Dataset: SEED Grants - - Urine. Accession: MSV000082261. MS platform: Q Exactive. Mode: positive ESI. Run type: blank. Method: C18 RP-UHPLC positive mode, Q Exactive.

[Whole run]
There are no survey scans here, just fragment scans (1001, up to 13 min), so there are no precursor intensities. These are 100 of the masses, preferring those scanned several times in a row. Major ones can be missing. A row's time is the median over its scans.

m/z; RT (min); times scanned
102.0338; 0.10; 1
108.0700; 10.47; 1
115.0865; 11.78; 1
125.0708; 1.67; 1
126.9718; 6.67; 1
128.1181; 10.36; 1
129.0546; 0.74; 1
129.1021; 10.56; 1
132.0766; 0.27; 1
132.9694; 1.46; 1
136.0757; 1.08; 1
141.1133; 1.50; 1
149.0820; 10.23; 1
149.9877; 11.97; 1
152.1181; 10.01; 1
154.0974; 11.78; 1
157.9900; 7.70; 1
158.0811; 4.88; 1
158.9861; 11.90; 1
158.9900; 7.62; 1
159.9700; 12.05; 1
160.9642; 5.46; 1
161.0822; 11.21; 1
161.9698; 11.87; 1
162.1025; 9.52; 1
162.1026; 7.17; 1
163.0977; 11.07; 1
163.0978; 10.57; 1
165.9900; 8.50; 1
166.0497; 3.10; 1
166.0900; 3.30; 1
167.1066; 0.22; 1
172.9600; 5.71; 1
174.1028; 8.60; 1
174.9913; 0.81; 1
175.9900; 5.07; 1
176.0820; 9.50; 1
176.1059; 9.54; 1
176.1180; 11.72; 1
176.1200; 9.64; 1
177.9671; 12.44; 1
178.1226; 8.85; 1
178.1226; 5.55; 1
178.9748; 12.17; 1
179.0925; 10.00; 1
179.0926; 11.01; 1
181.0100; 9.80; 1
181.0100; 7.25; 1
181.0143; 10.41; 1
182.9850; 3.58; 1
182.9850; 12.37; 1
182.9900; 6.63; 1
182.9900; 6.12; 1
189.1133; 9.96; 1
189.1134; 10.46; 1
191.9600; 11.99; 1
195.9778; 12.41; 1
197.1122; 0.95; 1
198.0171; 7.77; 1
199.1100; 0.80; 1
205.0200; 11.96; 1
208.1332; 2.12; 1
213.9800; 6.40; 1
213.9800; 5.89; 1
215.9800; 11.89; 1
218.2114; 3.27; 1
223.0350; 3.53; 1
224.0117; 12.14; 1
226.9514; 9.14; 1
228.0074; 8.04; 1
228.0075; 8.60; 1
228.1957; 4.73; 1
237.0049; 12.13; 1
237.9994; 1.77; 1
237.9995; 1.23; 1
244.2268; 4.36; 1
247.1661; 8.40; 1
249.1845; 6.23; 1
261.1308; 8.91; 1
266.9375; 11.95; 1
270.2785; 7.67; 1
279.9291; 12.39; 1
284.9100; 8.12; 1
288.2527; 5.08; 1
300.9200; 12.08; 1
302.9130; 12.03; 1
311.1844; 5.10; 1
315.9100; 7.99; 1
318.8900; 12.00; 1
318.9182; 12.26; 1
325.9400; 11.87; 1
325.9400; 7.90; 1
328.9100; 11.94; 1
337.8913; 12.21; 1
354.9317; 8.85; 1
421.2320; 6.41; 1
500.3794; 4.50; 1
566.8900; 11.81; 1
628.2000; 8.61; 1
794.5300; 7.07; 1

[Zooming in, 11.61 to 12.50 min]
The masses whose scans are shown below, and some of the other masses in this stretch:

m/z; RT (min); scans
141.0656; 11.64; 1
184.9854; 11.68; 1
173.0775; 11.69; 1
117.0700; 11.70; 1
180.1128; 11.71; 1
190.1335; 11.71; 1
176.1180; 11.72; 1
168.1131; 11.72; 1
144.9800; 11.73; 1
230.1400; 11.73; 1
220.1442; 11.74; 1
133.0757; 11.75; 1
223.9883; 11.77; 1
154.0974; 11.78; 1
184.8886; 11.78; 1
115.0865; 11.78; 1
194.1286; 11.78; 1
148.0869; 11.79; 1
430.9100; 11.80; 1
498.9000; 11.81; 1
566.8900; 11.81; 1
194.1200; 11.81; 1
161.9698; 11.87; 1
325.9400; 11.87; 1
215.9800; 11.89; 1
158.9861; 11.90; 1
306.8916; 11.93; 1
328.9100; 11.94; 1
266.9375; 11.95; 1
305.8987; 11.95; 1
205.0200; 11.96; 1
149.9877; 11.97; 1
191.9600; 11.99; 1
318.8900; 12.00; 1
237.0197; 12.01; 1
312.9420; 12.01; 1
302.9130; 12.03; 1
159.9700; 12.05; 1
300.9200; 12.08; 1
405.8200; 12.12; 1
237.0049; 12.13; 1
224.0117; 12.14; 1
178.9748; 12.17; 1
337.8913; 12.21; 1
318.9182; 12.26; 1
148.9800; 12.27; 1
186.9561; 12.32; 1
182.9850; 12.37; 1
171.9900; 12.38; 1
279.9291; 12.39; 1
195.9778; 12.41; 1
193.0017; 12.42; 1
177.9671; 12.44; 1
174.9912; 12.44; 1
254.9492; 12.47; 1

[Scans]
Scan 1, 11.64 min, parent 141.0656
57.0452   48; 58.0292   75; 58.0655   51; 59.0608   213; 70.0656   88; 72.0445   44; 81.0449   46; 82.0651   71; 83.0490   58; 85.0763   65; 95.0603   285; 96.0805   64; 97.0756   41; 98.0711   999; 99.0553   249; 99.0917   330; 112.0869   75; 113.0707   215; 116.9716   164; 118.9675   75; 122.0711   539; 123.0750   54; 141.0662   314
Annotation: C6H9N2O2+; most likely C6H8N2O2 as [M+H]+. No structure assigned.

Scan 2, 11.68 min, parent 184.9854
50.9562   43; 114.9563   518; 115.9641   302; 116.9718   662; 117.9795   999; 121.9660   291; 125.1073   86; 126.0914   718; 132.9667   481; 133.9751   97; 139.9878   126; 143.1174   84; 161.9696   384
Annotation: Likely inorganic or metal-containing ion. (p = 0.80)

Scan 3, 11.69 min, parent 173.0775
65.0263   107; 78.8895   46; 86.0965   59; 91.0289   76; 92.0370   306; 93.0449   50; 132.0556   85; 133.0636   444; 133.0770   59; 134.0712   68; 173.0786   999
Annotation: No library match. Formula: undetermined.

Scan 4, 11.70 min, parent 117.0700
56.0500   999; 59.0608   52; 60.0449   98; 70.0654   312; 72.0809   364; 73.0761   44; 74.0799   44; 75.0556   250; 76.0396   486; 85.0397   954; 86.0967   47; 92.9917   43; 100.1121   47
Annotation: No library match. Formula: undetermined.

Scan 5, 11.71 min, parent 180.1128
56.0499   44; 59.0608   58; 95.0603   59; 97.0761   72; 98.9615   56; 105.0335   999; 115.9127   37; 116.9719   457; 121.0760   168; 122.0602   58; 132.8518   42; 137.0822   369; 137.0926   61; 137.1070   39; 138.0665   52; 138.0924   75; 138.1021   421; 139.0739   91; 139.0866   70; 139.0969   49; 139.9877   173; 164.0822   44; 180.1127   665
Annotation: C9H14N3O+; most likely C9H13N3O as [M+H]+. No structure assigned. (p = 0.74).
Peaks: m/z 56.0499 C3H6N+ | m/z 59.0608 C2H7N2+ | m/z 95.0603 C5H7N2+ | m/z 97.0761 C5H9N2+ | m/z 105.0335 C7H5O+ | m/z 121.0760 C7H9N2+ | m/z 122.0602 C7H8NO+ | m/z 138.0665 C6H8N3O+ | m/z 138.1021 C7H12N3+ | m/z 139.0866 C7H11N2O+ | m/z 164.0822 C8H10N3O+ | m/z 180.1127 C9H14N3O+ (precursor)

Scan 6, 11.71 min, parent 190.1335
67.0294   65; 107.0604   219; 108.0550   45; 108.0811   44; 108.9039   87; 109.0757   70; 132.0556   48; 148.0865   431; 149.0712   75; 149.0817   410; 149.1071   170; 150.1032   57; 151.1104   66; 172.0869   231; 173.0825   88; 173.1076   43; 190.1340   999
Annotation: Best ion formula, uncertain: C11H16N3+. (p = 0.51).
Peaks: m/z 67.0294 C3H3N2+ | m/z 107.0604 C6H7N2+ | m/z 108.0550 C5H6N3+ | m/z 108.0811 C7H10N+ | m/z 109.0757 C6H9N2+ | m/z 132.0556 C7H6N3+ | m/z 148.0865 C8H10N3+ | m/z 149.1071 C9H13N2+ | m/z 150.1032 C8H12N3+ | m/z 151.1104 C8H13N3+• | m/z 173.1076 C11H13N2+ | m/z 190.1340 C11H16N3+ (precursor)

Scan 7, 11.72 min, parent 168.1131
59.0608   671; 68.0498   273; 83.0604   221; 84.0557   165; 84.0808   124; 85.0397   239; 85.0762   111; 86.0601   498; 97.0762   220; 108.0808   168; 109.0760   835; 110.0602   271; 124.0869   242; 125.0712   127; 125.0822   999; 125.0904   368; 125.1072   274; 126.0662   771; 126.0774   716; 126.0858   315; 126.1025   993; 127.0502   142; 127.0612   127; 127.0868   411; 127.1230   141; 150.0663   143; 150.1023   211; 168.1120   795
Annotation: Composition C8H14N3O+; not identified further. (p = 0.96).
Peaks: m/z 59.0608 C2H7N2+ | m/z 68.0498 C4H6N+ | m/z 83.0604 C4H7N2+ | m/z 84.0557 C3H6N3+ | m/z 84.0808 C5H10N+ | m/z 85.0397 C3H5N2O+ | m/z 85.0762 C4H9N2+ | m/z 86.0601 C4H8NO+ | m/z 97.0762 C5H9N2+ | m/z 108.0808 C7H10N+ | m/z 109.0760 C6H9N2+ | m/z 110.0602 C6H8NO+ | m/z 124.0869 C6H10N3+ | m/z 125.0712 C6H9N2O+ | m/z 125.1072 C7H13N2+ | m/z 126.0662 C5H8N3O+ | m/z 126.1025 C6H12N3+ | m/z 127.0868 C6H11N2O+ | m/z 150.1023 C8H12N3+ | m/z 168.1120 C8H14N3O+ (precursor)

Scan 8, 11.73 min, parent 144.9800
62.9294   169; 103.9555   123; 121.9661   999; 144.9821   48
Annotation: Likely inorganic or metal-containing ion. A better scan would help confirm this. (p = 0.78)

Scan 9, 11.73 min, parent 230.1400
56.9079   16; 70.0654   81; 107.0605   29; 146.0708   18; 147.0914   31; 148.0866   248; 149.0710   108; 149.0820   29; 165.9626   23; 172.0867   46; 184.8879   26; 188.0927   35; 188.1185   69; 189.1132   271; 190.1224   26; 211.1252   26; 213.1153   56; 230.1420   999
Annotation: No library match. Formula: undetermined. Neutral losses: C3H6 to 188.0927. Small ions: 172.0867 C10H10N3+, 149.0820 C7H9N4+, 148.0866 C8H10N3+, 147.0914 C9H11N2+, 146.0708 C8H8N3+, 107.0605 C6H7N2+, 70.0654 C4H8N+. Possible markers: 70.0654 (proline immonium).

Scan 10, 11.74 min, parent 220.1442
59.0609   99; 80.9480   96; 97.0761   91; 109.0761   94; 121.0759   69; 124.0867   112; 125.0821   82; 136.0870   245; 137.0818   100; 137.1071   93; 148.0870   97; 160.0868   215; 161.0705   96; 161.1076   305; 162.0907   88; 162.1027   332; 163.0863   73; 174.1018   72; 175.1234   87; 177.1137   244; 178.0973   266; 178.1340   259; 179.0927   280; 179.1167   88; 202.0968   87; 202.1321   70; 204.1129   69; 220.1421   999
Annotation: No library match. Formula: undetermined. Neutral losses: C2H2O to 178.1340, C3H6 to 178.0973, CH3NO to 175.1234, C3H9N to 161.0705. Small ions: 174.1018 C10H12N3+, 162.1027 C9H12N3+, 161.1076 C10H13N2+, 160.0868 C9H10N3+, 148.0870 C8H10N3+, 137.1071 C8H13N2+, 136.0870 C7H10N3+, 124.0867 C6H10N3+, 121.0759 C7H9N2+, 109.0761 C6H9N2+, 97.0761 C5H9N2+, 59.0609 C2H7N2+.

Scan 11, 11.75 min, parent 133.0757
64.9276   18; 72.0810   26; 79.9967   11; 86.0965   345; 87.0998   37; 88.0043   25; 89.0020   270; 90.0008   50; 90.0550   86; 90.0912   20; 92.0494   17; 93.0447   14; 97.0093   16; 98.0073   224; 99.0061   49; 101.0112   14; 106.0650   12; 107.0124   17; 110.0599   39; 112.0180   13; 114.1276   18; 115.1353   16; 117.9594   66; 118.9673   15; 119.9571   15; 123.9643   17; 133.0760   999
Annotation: Best ion formula, uncertain: C8H9N2+. The call may need more than this one scan.

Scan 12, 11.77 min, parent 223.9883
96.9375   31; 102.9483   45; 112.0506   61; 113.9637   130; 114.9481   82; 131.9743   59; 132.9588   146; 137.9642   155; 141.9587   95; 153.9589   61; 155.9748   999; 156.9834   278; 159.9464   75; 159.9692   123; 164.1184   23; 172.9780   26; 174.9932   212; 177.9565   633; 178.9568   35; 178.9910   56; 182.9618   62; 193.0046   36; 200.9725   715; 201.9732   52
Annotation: Likely inorganic or metal-containing ion. (p = 0.80)

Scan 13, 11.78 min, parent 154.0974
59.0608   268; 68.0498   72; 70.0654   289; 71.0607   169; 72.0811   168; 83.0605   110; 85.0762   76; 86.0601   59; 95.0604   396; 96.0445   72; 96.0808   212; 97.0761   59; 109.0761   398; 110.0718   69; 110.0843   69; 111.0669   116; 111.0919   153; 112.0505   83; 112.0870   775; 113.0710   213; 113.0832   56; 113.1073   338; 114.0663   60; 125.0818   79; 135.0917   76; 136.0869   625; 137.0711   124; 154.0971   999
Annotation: [M+H]+ of C7H11N3O; best candidate, uncertain: N-Acetylhistamine, CC(=O)NCCc1c[nH]cn1. (p = 0.58).
Peaks: m/z 59.0608 C2H7N2+ | m/z 68.0498 C4H6N+ | m/z 70.0654 C4H8N+ | m/z 71.0607 C3H7N2+ | m/z 72.0811 C4H10N+ | m/z 83.0605 C4H7N2+ | m/z 85.0762 C4H9N2+ | m/z 86.0601 C4H8NO+ | m/z 95.0604 C5H7N2+ | m/z 96.0445 C5H6NO+ | m/z 96.0808 C6H10N+ | m/z 97.0761 C5H9N2+ | m/z 109.0761 C6H9N2+ | m/z 110.0718 C5H8N3+ | m/z 111.0919 C6H11N2+ | m/z 112.0505 C4H6N3O+ | m/z 112.0870 C5H10N3+ | m/z 113.0710 C5H9N2O+ | m/z 114.0663 C4H8N3O+ | m/z 136.0869 C7H10N3+ | m/z 137.0711 C7H9N2O+ | m/z 154.0971 C7H12N3O+ (precursor)
Structure candidates for C7H11N3O [M+H]+, most likely first: N-Acetylhistamine, CC(=O)NCCc1c[nH]cn1, p=58% | something else, p=42%

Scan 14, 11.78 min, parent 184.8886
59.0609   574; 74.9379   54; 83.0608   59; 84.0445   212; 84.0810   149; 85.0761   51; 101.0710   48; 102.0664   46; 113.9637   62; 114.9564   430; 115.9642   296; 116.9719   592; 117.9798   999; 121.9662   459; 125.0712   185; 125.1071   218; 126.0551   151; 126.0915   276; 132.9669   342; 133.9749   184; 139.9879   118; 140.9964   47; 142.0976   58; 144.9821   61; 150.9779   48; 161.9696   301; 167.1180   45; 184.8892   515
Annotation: Likely inorganic or metal-containing ion. A better scan would help confirm this. (p = 0.78)

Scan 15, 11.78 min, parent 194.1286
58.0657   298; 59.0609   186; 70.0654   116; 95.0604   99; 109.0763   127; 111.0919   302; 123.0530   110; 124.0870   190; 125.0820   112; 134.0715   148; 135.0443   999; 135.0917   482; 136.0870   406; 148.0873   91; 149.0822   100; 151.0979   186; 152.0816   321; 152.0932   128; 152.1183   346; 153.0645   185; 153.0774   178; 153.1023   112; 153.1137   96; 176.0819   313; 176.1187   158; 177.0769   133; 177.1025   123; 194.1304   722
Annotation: Best ion formula, uncertain: C10H16N3O+. (p = 0.52).
Peaks: m/z 58.0657 C3H8N+ | m/z 59.0609 C2H7N2+ | m/z 70.0654 C4H8N+ | m/z 95.0604 C5H7N2+ | m/z 109.0763 C6H9N2+ | m/z 111.0919 C6H11N2+ | m/z 124.0870 C6H10N3+ | m/z 134.0715 C7H8N3+ | m/z 135.0917 C8H11N2+ | m/z 136.0870 C7H10N3+ | m/z 148.0873 C8H10N3+ | m/z 152.0816 C7H10N3O+ | m/z 152.1183 C8H14N3+ | m/z 153.1023 C8H13N2O+ | m/z 176.1187 C10H14N3+ | m/z 177.1025 C10H13N2O+ | m/z 194.1304 C10H16N3O+ (precursor)

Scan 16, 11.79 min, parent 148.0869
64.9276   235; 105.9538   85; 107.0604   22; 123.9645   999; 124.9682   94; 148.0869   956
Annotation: Best ion formula, uncertain: C8H10N3+. Possibly formed in the source. Much of the strong signal is not assigned to this ion.

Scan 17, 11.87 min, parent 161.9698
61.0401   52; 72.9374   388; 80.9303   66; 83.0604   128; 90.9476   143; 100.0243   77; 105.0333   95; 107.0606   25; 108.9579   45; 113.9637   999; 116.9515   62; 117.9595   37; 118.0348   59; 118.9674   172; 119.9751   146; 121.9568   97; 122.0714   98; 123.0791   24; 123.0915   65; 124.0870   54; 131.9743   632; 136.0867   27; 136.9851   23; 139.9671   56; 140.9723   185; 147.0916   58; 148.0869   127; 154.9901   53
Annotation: Likely inorganic or metal-containing ion. (p = 0.80)

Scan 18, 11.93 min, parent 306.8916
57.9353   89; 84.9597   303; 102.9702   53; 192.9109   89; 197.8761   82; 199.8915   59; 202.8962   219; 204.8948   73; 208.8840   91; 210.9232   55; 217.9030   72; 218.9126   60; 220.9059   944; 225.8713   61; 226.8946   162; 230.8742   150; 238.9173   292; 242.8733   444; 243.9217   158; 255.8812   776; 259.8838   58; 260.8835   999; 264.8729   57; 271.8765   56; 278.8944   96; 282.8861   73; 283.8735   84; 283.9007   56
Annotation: Likely inorganic or metal-containing ion. (p = 0.80)

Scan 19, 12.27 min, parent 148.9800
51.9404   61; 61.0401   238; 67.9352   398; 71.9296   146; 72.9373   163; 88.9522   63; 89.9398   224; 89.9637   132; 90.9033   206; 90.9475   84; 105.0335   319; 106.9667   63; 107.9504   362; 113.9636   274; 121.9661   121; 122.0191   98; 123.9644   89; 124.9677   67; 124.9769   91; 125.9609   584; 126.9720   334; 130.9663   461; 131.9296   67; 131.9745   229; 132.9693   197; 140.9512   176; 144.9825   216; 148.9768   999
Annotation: Likely inorganic or metal-containing ion. (p = 0.80)

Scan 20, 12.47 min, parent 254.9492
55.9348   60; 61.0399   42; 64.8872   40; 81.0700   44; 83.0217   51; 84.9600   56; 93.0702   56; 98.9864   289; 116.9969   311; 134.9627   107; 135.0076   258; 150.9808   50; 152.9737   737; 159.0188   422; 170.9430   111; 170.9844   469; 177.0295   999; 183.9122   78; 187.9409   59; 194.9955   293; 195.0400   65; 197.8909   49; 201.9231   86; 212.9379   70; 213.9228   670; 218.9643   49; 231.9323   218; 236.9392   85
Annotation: Likely iron adduct ion: FeC4H9NO6S+. A better scan would help confirm this. (p = 0.78)

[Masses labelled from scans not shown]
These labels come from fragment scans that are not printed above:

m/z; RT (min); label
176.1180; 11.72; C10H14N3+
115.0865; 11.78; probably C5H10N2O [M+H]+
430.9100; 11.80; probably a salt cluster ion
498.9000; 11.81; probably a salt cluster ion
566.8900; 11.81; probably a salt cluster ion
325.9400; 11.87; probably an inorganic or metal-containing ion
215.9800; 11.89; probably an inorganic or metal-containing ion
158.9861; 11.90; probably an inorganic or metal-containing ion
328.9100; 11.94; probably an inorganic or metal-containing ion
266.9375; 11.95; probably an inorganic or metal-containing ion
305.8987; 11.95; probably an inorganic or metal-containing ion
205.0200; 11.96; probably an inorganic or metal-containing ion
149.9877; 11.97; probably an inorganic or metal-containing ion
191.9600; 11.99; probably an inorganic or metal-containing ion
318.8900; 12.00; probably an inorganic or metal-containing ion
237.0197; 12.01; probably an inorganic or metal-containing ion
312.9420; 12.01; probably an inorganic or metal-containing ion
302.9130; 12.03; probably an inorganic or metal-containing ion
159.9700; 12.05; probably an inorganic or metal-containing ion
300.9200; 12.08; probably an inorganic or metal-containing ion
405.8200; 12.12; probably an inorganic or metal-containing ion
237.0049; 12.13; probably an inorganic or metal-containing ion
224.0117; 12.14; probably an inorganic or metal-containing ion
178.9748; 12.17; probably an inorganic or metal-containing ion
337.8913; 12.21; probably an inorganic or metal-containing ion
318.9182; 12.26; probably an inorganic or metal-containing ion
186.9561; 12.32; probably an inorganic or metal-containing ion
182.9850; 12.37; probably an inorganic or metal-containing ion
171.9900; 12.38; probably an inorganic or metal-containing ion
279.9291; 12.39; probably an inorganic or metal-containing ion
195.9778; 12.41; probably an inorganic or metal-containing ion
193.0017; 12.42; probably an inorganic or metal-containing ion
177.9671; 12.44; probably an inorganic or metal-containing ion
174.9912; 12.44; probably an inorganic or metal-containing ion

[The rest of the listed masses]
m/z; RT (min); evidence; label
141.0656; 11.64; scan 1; probably C6H8N2O2 [M+H]+
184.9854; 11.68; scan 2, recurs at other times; probably an inorganic or metal-containing ion (perhaps background, or a peak's tail)
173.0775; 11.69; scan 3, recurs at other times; unknown (perhaps background, or a peak's tail)
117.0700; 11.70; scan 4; unknown
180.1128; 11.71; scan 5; probably C9H13N3O [M+H]+
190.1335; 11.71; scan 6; tentatively C11H16N3+
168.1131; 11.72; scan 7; C8H14N3O+
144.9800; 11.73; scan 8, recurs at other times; probably an inorganic or metal-containing ion (perhaps background, or a peak's tail)
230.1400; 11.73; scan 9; unknown
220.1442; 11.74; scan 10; unknown
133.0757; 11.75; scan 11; tentatively C8H9N2+
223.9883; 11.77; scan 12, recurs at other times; probably an inorganic or metal-containing ion (perhaps background, or a peak's tail)
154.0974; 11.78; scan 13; tentatively N-Acetylhistamine, C7H11N3O [M+H]+
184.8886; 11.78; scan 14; probably an inorganic or metal-containing ion
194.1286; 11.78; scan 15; tentatively C10H16N3O+
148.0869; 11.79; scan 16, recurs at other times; tentatively C8H10N3+ (the spectrum may be mixed) (perhaps background, or a peak's tail)
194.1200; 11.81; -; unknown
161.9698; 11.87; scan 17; probably an inorganic or metal-containing ion
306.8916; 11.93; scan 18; probably an inorganic or metal-containing ion
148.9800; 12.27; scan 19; probably an inorganic or metal-containing ion
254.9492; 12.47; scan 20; probably an iron adduct ion